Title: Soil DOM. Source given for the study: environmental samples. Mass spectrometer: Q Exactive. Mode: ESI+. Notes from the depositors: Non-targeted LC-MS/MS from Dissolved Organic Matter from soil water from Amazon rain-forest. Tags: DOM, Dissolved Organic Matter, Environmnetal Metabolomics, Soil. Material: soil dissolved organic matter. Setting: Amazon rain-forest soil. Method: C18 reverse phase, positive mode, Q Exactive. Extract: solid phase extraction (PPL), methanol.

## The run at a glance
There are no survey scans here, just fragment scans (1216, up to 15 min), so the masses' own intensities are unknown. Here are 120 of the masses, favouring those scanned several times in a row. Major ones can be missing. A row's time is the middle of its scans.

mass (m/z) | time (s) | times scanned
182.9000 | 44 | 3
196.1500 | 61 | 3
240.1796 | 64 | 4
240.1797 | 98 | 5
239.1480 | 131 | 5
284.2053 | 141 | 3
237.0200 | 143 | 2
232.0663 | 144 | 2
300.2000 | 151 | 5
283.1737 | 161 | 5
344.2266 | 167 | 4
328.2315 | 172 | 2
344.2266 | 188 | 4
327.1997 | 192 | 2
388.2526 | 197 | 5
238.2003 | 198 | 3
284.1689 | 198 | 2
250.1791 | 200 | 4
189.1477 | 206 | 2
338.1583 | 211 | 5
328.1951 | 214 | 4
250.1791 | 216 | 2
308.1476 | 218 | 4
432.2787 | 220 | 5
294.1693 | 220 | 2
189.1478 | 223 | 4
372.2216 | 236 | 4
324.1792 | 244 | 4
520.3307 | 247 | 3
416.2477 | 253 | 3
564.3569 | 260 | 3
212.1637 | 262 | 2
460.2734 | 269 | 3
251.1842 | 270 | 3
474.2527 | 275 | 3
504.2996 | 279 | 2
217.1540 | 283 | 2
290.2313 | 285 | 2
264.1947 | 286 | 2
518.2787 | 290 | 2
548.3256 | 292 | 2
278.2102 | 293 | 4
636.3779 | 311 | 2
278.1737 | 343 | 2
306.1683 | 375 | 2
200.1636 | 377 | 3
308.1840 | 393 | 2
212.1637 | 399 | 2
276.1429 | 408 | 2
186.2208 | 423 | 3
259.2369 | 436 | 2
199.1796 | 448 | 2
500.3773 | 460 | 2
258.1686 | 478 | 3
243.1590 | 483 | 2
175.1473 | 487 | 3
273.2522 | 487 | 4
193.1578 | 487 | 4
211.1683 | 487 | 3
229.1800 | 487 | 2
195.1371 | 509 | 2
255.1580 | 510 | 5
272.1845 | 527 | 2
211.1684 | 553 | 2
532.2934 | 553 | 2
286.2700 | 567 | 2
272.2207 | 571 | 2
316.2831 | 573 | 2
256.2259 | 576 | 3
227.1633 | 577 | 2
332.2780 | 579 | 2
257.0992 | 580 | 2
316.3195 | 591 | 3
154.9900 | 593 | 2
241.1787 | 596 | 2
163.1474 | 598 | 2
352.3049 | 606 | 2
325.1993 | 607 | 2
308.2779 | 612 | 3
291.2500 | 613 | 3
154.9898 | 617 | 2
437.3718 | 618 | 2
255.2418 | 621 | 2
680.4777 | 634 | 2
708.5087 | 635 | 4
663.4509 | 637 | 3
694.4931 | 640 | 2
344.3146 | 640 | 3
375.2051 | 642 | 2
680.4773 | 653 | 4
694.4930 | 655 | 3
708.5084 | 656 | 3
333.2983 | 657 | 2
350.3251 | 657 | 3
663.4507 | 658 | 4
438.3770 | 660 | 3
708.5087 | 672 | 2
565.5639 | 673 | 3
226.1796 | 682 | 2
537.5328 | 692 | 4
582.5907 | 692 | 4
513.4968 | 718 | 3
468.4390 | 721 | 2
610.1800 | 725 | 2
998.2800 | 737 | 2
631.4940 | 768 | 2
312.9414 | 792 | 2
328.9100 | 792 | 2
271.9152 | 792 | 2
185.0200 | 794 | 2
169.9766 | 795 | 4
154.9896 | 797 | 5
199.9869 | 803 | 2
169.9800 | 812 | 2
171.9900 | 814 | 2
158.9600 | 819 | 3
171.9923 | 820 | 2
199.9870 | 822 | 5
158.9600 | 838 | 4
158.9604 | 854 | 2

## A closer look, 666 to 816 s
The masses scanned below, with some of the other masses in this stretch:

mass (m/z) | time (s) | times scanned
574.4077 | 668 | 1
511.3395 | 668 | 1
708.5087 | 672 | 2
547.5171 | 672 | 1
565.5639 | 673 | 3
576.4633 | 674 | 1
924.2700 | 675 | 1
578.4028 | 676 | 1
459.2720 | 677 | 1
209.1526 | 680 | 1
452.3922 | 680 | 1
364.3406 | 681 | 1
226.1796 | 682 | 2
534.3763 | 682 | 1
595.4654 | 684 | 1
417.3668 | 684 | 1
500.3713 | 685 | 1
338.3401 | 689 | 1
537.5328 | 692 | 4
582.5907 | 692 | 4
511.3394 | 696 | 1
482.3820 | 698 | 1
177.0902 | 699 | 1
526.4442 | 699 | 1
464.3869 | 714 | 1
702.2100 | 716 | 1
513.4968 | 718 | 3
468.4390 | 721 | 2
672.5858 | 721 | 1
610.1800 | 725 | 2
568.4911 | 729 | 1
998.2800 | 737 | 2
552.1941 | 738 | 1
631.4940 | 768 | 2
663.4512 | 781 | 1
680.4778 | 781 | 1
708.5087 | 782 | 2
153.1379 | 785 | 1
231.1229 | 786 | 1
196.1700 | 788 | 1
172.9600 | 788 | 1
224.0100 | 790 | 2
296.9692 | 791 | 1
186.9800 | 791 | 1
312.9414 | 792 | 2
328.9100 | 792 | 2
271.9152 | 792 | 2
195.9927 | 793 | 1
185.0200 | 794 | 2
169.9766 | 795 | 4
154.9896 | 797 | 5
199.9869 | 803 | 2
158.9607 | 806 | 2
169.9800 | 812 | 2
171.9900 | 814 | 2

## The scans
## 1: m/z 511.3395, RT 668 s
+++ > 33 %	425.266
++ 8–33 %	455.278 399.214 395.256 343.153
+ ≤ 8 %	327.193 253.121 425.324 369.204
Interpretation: Composition C32H47O5+; not identified further. Estimated probability 0.96.
Peaks:
  253.121: C17H17O2+
  343.153: C20H23O5+
  395.256: C26H35O3+
  399.214: C24H31O5+
  425.266: C27H37O4+ loss of C5H10O
  455.278: C28H39O5+ loss of C4H8

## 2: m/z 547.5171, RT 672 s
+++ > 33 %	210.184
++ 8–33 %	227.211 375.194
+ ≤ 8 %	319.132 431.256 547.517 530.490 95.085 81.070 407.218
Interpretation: Candidate ion formulas, none certain: C35H67N2O2+ 0.92. If C35H67N2O2+: peaks explained: 227.211 C13H27N2O+, 210.184 C13H24NO+. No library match.

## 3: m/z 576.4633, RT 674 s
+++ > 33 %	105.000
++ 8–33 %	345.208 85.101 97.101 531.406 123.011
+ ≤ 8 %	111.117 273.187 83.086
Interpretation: Likely formula C32H62O5S ([M+NH4]+, ion C32H66NO5S+). Estimated probability 0.95. Likely class: Carboxylic acids and derivatives.
Peaks:
  83.086: C6H11+
  85.101: C6H13+
  97.101: C7H13+
  105.000: C3H5O2S+
  111.117: C8H15+
  123.011: C3H7O3S+
  273.187: C15H29O2S+
  531.406: C30H59O5S+ loss of C2H7N

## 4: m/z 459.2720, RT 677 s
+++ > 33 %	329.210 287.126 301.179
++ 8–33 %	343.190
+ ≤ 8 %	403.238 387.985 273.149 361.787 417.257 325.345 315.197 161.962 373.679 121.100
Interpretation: Likely formula C27H38O6 ([M+H]+, ion C27H39O6+). Estimated probability 0.84.
Peaks:
  121.100: C9H13+
  287.126: C17H19O4+
  301.179: C19H25O3+
  329.210: C21H29O3+
  343.190: C21H27O4+

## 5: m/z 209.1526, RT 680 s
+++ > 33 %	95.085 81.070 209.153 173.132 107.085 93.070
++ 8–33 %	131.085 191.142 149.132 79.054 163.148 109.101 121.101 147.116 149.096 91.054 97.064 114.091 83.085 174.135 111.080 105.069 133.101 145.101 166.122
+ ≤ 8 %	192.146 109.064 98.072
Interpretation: Composition C13H21O2+; not identified further. Estimated probability 1.00.
Peaks:
  79.054: C6H7+
  81.070: C6H9+
  83.085: C6H11+
  91.054: C7H7+
  93.070: C7H9+
  95.085: C7H11+
  97.064: C6H9O+
  105.069: C8H9+
  107.085: C8H11+
  109.064: C7H9O+
  109.101: C8H13+
  111.080: C7H11O+ loss of C6H10O
  121.101: C9H13+ loss of C4H8O2
  131.085: C10H11+
  133.101: C10H13+ loss of C3H8O2
  145.101: C11H13+
  147.116: C11H15+ loss of C2H6O2
  149.096: C10H13O+ loss of C3H8O
  149.132: C11H17+ loss of C2H4O2
  163.148: C12H19+ loss of CH2O2
  173.132: C13H17+ loss of 2 H2O
  191.142: C13H19O+ loss of H2O
  209.153: precursor

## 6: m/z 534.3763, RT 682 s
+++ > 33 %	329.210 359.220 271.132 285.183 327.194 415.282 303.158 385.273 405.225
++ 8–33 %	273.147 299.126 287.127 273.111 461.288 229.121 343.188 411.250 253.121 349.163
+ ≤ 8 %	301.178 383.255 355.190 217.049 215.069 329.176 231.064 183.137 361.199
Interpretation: Likely formula C31H48O6 ([M+NH4]+, ion C31H52NO6+). Estimated probability 0.94.
Peaks:
  215.069: C13H11O3+
  217.049: C12H9O4+
  229.121: C15H17O2+
  231.064: C13H11O4+
  253.121: C17H17O2+
  271.132: C17H19O3+
  273.111: C16H17O4+
  273.147: C17H21O3+
  285.183: C19H25O2+
  287.127: C17H19O4+
  301.178: C19H25O3+
  303.158: C18H23O4+
  329.210: C21H29O3+
  349.163: C19H25O6+
  359.220: C22H31O4+
  385.273: C25H37O3+
  405.225: C23H33O6+
  415.282: C26H39O4+
  461.288: C27H41O6+ loss of C4H11N

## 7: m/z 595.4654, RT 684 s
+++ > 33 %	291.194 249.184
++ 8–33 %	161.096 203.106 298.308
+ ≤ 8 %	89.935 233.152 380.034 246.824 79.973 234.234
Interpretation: Best ion formula, uncertain: C34H63N2O6+. Estimated probability 0.55.
Peaks:
  161.096: C11H13O+
  203.106: C13H15O2+
  233.152: C15H21O2+
  249.184: C16H25O2+
  291.194: C18H27O3+
  298.308: C19H40NO+

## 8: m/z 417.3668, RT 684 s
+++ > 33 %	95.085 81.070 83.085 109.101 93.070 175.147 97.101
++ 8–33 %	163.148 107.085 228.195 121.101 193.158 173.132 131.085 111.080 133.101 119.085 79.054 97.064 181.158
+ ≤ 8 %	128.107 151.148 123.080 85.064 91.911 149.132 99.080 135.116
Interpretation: Candidate ion formulas, none certain: C23H49N2O4+ 0.70. If C23H49N2O4+: assigned ions: 228.195 C13H26NO2+, 193.158 C13H21O+, 181.158 C12H21O+, 175.147 C13H19+, 173.132 C13H17+, 163.148 C12H19+, 151.148 C11H19+, 149.132 C11H17+, 135.116 C10H15+, 133.101 C10H13+, 131.085 C10H11+, 128.107 C7H14NO+, 123.080 C8H11O+, 121.101 C9H13+, 119.085 C9H11+, 111.080 C7H11O+, 109.101 C8H13+, 107.085 C8H11+, 99.080 C6H11O+, 97.101 C7H13+, 97.064 C6H9O+, 95.085 C7H11+, 93.070 C7H9+, 85.064 C5H9O+, 83.085 C6H11+, 81.070 C6H9+, 79.054 C6H7+. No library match.

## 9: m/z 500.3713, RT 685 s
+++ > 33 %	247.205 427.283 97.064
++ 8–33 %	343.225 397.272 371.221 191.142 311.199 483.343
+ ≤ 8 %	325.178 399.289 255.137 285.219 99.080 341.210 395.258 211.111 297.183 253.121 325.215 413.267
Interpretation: Composition C31H50NO4+; not identified further. Estimated probability 0.97.
Peaks:
  97.064: C6H9O+
  99.080: C6H11O+
  191.142: C13H19O+
  247.205: C17H27O+
  255.137: C17H19O2+
  311.199: C21H27O2+
  341.210: C22H29O3+
  343.225: C22H31O3+
  371.221: C23H31O4+
  397.272: C26H37O3+
  399.289: C26H39O3+
  427.283: C27H39O4+ loss of C4H11N
  483.343: C31H47O4+ loss of NH3

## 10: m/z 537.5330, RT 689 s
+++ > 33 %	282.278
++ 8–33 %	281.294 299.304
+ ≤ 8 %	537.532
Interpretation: Composition C34H69N2O2+; not identified further. Estimated probability 1.00. Likely class: Fatty Acyls.
Peaks:
  281.294: C18H37N2+
  282.278: C18H36NO+
  299.304: C18H39N2O+
  537.532: precursor

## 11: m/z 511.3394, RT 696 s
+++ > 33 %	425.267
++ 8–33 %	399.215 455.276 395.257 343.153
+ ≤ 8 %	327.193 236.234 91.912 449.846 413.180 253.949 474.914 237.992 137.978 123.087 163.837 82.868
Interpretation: Composition C32H47O5+; not identified further. Estimated probability 0.96.
Peaks:
  327.193: C21H27O3+
  343.153: C20H23O5+
  395.257: C26H35O3+
  399.215: C24H31O5+
  425.267: C27H37O4+ loss of C5H10O
  455.276: C28H39O5+ loss of C4H8

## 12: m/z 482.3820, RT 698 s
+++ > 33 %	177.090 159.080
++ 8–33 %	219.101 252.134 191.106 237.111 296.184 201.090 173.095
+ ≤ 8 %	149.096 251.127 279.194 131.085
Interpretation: Precursor ion composition C28H52NO5+; no structure assigned.
Peaks:
  131.085: C10H11+
  149.096: C10H13O+
  159.080: C11H11O+
  173.095: C12H13O+
  177.090: C11H13O2+
  191.106: C12H15O2+
  201.090: C13H13O2+
  219.101: C13H15O3+
  237.111: C13H17O4+
  251.127: C14H19O4+
  252.134: C14H20O4+•
  279.194: C17H27O3+
  296.184: C16H26NO4+

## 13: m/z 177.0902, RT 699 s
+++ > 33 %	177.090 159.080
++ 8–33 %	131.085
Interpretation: Likely formula C11H12O2 ([M+H]+, ion C11H13O2+). Estimated probability 0.91.
Ranked candidates for C11H12O2 [M+H]+:
  3-propyl-3H-2-benzofuran-1-one, CCCC1OC(=O)c2ccccc21, p=0.15
  3,4-dimethyl-3,4-dihydroisochromen-1-one, CC1OC(=O)c2ccccc2C1C, p=0.07
  6-hydroxytricyclo[5.3.1.01,7]undeca-4,8-dien-3-one, O=C1C=CC(O)C23C=CCC2(C1)C3, p=0.05
  3-(4-ethylphenyl)prop-2-enoic acid, CCc1ccc(C=CC(=O)O)cc1, p=0.04
  none of these, p=0.69
Peaks:
  131.085: C10H11+ loss of CH2O2
  159.080: C11H11O+ loss of H2O
  177.090: precursor

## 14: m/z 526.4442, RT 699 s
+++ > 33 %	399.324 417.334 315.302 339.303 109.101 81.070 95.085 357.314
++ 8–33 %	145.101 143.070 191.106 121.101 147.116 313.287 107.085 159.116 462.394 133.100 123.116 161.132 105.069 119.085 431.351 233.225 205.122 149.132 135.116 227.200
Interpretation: Small ions: 161.132 C12H17+, 159.116 C12H15+, 149.132 C11H17+, 147.116 C11H15+, 145.101 C11H13+, 143.070 C7H11O3+, 135.116 C10H15+, 133.100 C10H13+, 123.116 C9H15+, 121.101 C9H13+, 119.085 C9H11+, 109.101 C8H13+, 107.085 C8H11+, 105.069 C8H9+, 95.085 C7H11+, 81.070 C6H9+. Candidate ion formulas, none certain: C31H60NO5+ 0.25. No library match.

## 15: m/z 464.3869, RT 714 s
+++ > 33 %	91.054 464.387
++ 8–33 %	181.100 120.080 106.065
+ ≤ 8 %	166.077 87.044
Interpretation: Composition C32H50NO+; not identified further. Estimated probability 1.00.
Peaks:
  91.054: C7H7+
  106.065: C7H8N+
  120.080: C8H10N+
  181.100: C14H13+
  464.387: precursor

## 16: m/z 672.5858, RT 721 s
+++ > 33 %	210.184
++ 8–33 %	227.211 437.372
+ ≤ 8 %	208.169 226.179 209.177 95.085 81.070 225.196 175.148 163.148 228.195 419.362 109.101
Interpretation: Small ions: 95.085 C7H11+, 81.070 C6H9+. Candidate ion formulas, none certain: C38H78N3O6+ 0.09. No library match.

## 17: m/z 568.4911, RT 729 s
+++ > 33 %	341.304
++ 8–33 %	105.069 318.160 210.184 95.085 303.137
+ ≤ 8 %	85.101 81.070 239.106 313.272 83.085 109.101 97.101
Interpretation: Composition C34H66NO5+; not identified further. Estimated probability 0.96. Likely class: Glycerolipids.
Peaks:
  81.070: C6H9+
  83.085: C6H11+
  85.101: C6H13+
  95.085: C7H11+
  97.101: C7H13+
  105.069: C8H9+
  109.101: C8H13+
  210.184: C13H24NO+
  313.272: C19H37O3+
  341.304: C21H41O3+

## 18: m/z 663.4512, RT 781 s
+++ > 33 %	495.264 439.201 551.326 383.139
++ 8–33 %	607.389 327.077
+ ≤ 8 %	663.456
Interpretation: Composition C42H64O4P+; not identified further. Estimated probability 0.99. Likely class: Organic phosphoric acids and derivatives.
Peaks:
  327.077: C18H16O4P+
  383.139: C22H24O4P+
  439.201: C26H32O4P+
  495.264: C30H40O4P+
  551.326: C34H48O4P+
  607.389: C38H56O4P+ loss of C4H8
  663.456: precursor

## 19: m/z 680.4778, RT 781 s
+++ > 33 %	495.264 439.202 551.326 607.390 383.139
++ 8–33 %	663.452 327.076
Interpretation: [M+NH4]+ of C42H63O4P: Tris(2,4-di-tert-butylphenyl)phosphate, CC(C)(C)c1ccc(OP(=O)(Oc2ccc(C(C)(C)C)cc2C(C)(C)C)Oc2ccc(C(C)(C)C)cc2C(C)(C)C)c(C(C)(C)C)c1, or an isomer much like it. Estimated probability 0.92. Likely class: Organic phosphoric acids and derivatives.
Ranked candidates for C42H63O4P [M+NH4]+:
  Tris(2,4-di-tert-butylphenyl)phosphate, CC(C)(C)c1ccc(OP(=O)(Oc2ccc(C(C)(C)C)cc2C(C)(C)C)Oc2ccc(C(C)(C)C)cc2C(C)(C)C)c(C(C)(C)C)c1, p=0.42
  none of these, p=0.58
Peaks:
  327.076: C18H16O4P+
  383.139: C22H24O4P+
  439.202: C26H32O4P+
  495.264: C30H40O4P+
  551.326: C34H48O4P+
  607.390: C38H56O4P+ loss of C4H11N
  663.452: C42H64O4P+ loss of NH3

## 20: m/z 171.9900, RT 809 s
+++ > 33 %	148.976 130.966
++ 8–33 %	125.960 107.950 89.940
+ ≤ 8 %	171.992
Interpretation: Likely inorganic or metal-containing ion. Estimated probability 0.80.

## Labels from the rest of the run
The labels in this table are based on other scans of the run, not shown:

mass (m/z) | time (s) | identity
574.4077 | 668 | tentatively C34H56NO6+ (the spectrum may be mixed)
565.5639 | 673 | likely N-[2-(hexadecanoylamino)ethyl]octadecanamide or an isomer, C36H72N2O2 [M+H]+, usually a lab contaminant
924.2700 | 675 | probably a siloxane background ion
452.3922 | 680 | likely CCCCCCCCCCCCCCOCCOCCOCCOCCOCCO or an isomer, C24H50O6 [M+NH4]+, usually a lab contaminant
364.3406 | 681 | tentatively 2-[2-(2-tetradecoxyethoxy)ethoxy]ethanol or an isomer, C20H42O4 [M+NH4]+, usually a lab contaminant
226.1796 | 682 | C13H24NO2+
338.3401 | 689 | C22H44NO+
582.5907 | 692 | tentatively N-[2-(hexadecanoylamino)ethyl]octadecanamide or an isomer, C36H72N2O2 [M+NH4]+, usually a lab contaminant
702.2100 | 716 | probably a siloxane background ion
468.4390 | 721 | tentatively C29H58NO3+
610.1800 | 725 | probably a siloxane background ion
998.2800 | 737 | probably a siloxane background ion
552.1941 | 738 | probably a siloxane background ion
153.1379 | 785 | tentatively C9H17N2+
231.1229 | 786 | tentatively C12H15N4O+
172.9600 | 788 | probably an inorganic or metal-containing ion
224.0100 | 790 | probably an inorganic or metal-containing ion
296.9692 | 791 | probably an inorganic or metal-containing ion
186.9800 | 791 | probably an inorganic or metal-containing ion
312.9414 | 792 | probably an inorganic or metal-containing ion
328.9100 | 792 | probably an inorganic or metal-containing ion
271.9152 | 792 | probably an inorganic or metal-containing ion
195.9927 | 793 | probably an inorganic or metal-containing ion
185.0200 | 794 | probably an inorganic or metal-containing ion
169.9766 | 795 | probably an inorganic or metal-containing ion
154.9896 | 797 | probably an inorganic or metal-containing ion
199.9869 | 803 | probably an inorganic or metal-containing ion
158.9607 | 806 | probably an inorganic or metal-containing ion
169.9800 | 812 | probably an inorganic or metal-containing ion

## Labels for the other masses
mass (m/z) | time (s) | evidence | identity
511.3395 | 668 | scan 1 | C32H47O5+
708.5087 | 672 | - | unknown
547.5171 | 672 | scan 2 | unknown
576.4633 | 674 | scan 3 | probably C32H62O5S [M+NH4]+
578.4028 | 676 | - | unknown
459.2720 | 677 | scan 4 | probably C27H38O6 [M+H]+
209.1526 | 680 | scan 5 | C13H21O2+
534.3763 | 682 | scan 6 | probably C31H48O6 [M+NH4]+
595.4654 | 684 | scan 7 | tentatively C34H63N2O6+
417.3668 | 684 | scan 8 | unknown
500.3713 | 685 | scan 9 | C31H50NO4+
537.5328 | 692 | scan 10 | C34H69N2O2+
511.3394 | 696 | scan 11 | C32H47O5+
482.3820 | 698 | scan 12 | C28H52NO5+
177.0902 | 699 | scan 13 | probably C11H12O2 [M+H]+
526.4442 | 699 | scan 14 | unknown
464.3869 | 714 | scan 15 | C32H50NO+
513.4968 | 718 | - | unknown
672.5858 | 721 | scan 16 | unknown
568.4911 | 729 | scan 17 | C34H66NO5+
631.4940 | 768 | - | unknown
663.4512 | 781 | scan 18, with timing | probably [M+H]+ of the molecule that gives 680.4778 (Tris(2,4-di-tert-butylphenyl)phosphate or an isomer), usually a lab contaminant
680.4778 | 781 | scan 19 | Tris(2,4-di-tert-butylphenyl)phosphate or an isomer, C42H63O4P [M+NH4]+, usually a lab contaminant
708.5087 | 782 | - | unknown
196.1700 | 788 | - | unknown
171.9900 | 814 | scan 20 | probably an inorganic or metal-containing ion

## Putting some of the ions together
- At 781 s, 2 masses probably come from one molecule, Tris(2,4-di-tert-butylphenyl)phosphate or an isomer (C42H63O4P), usually a lab contaminant: 680.4778 [M+NH4]+ and 663.4512 [M+H]+.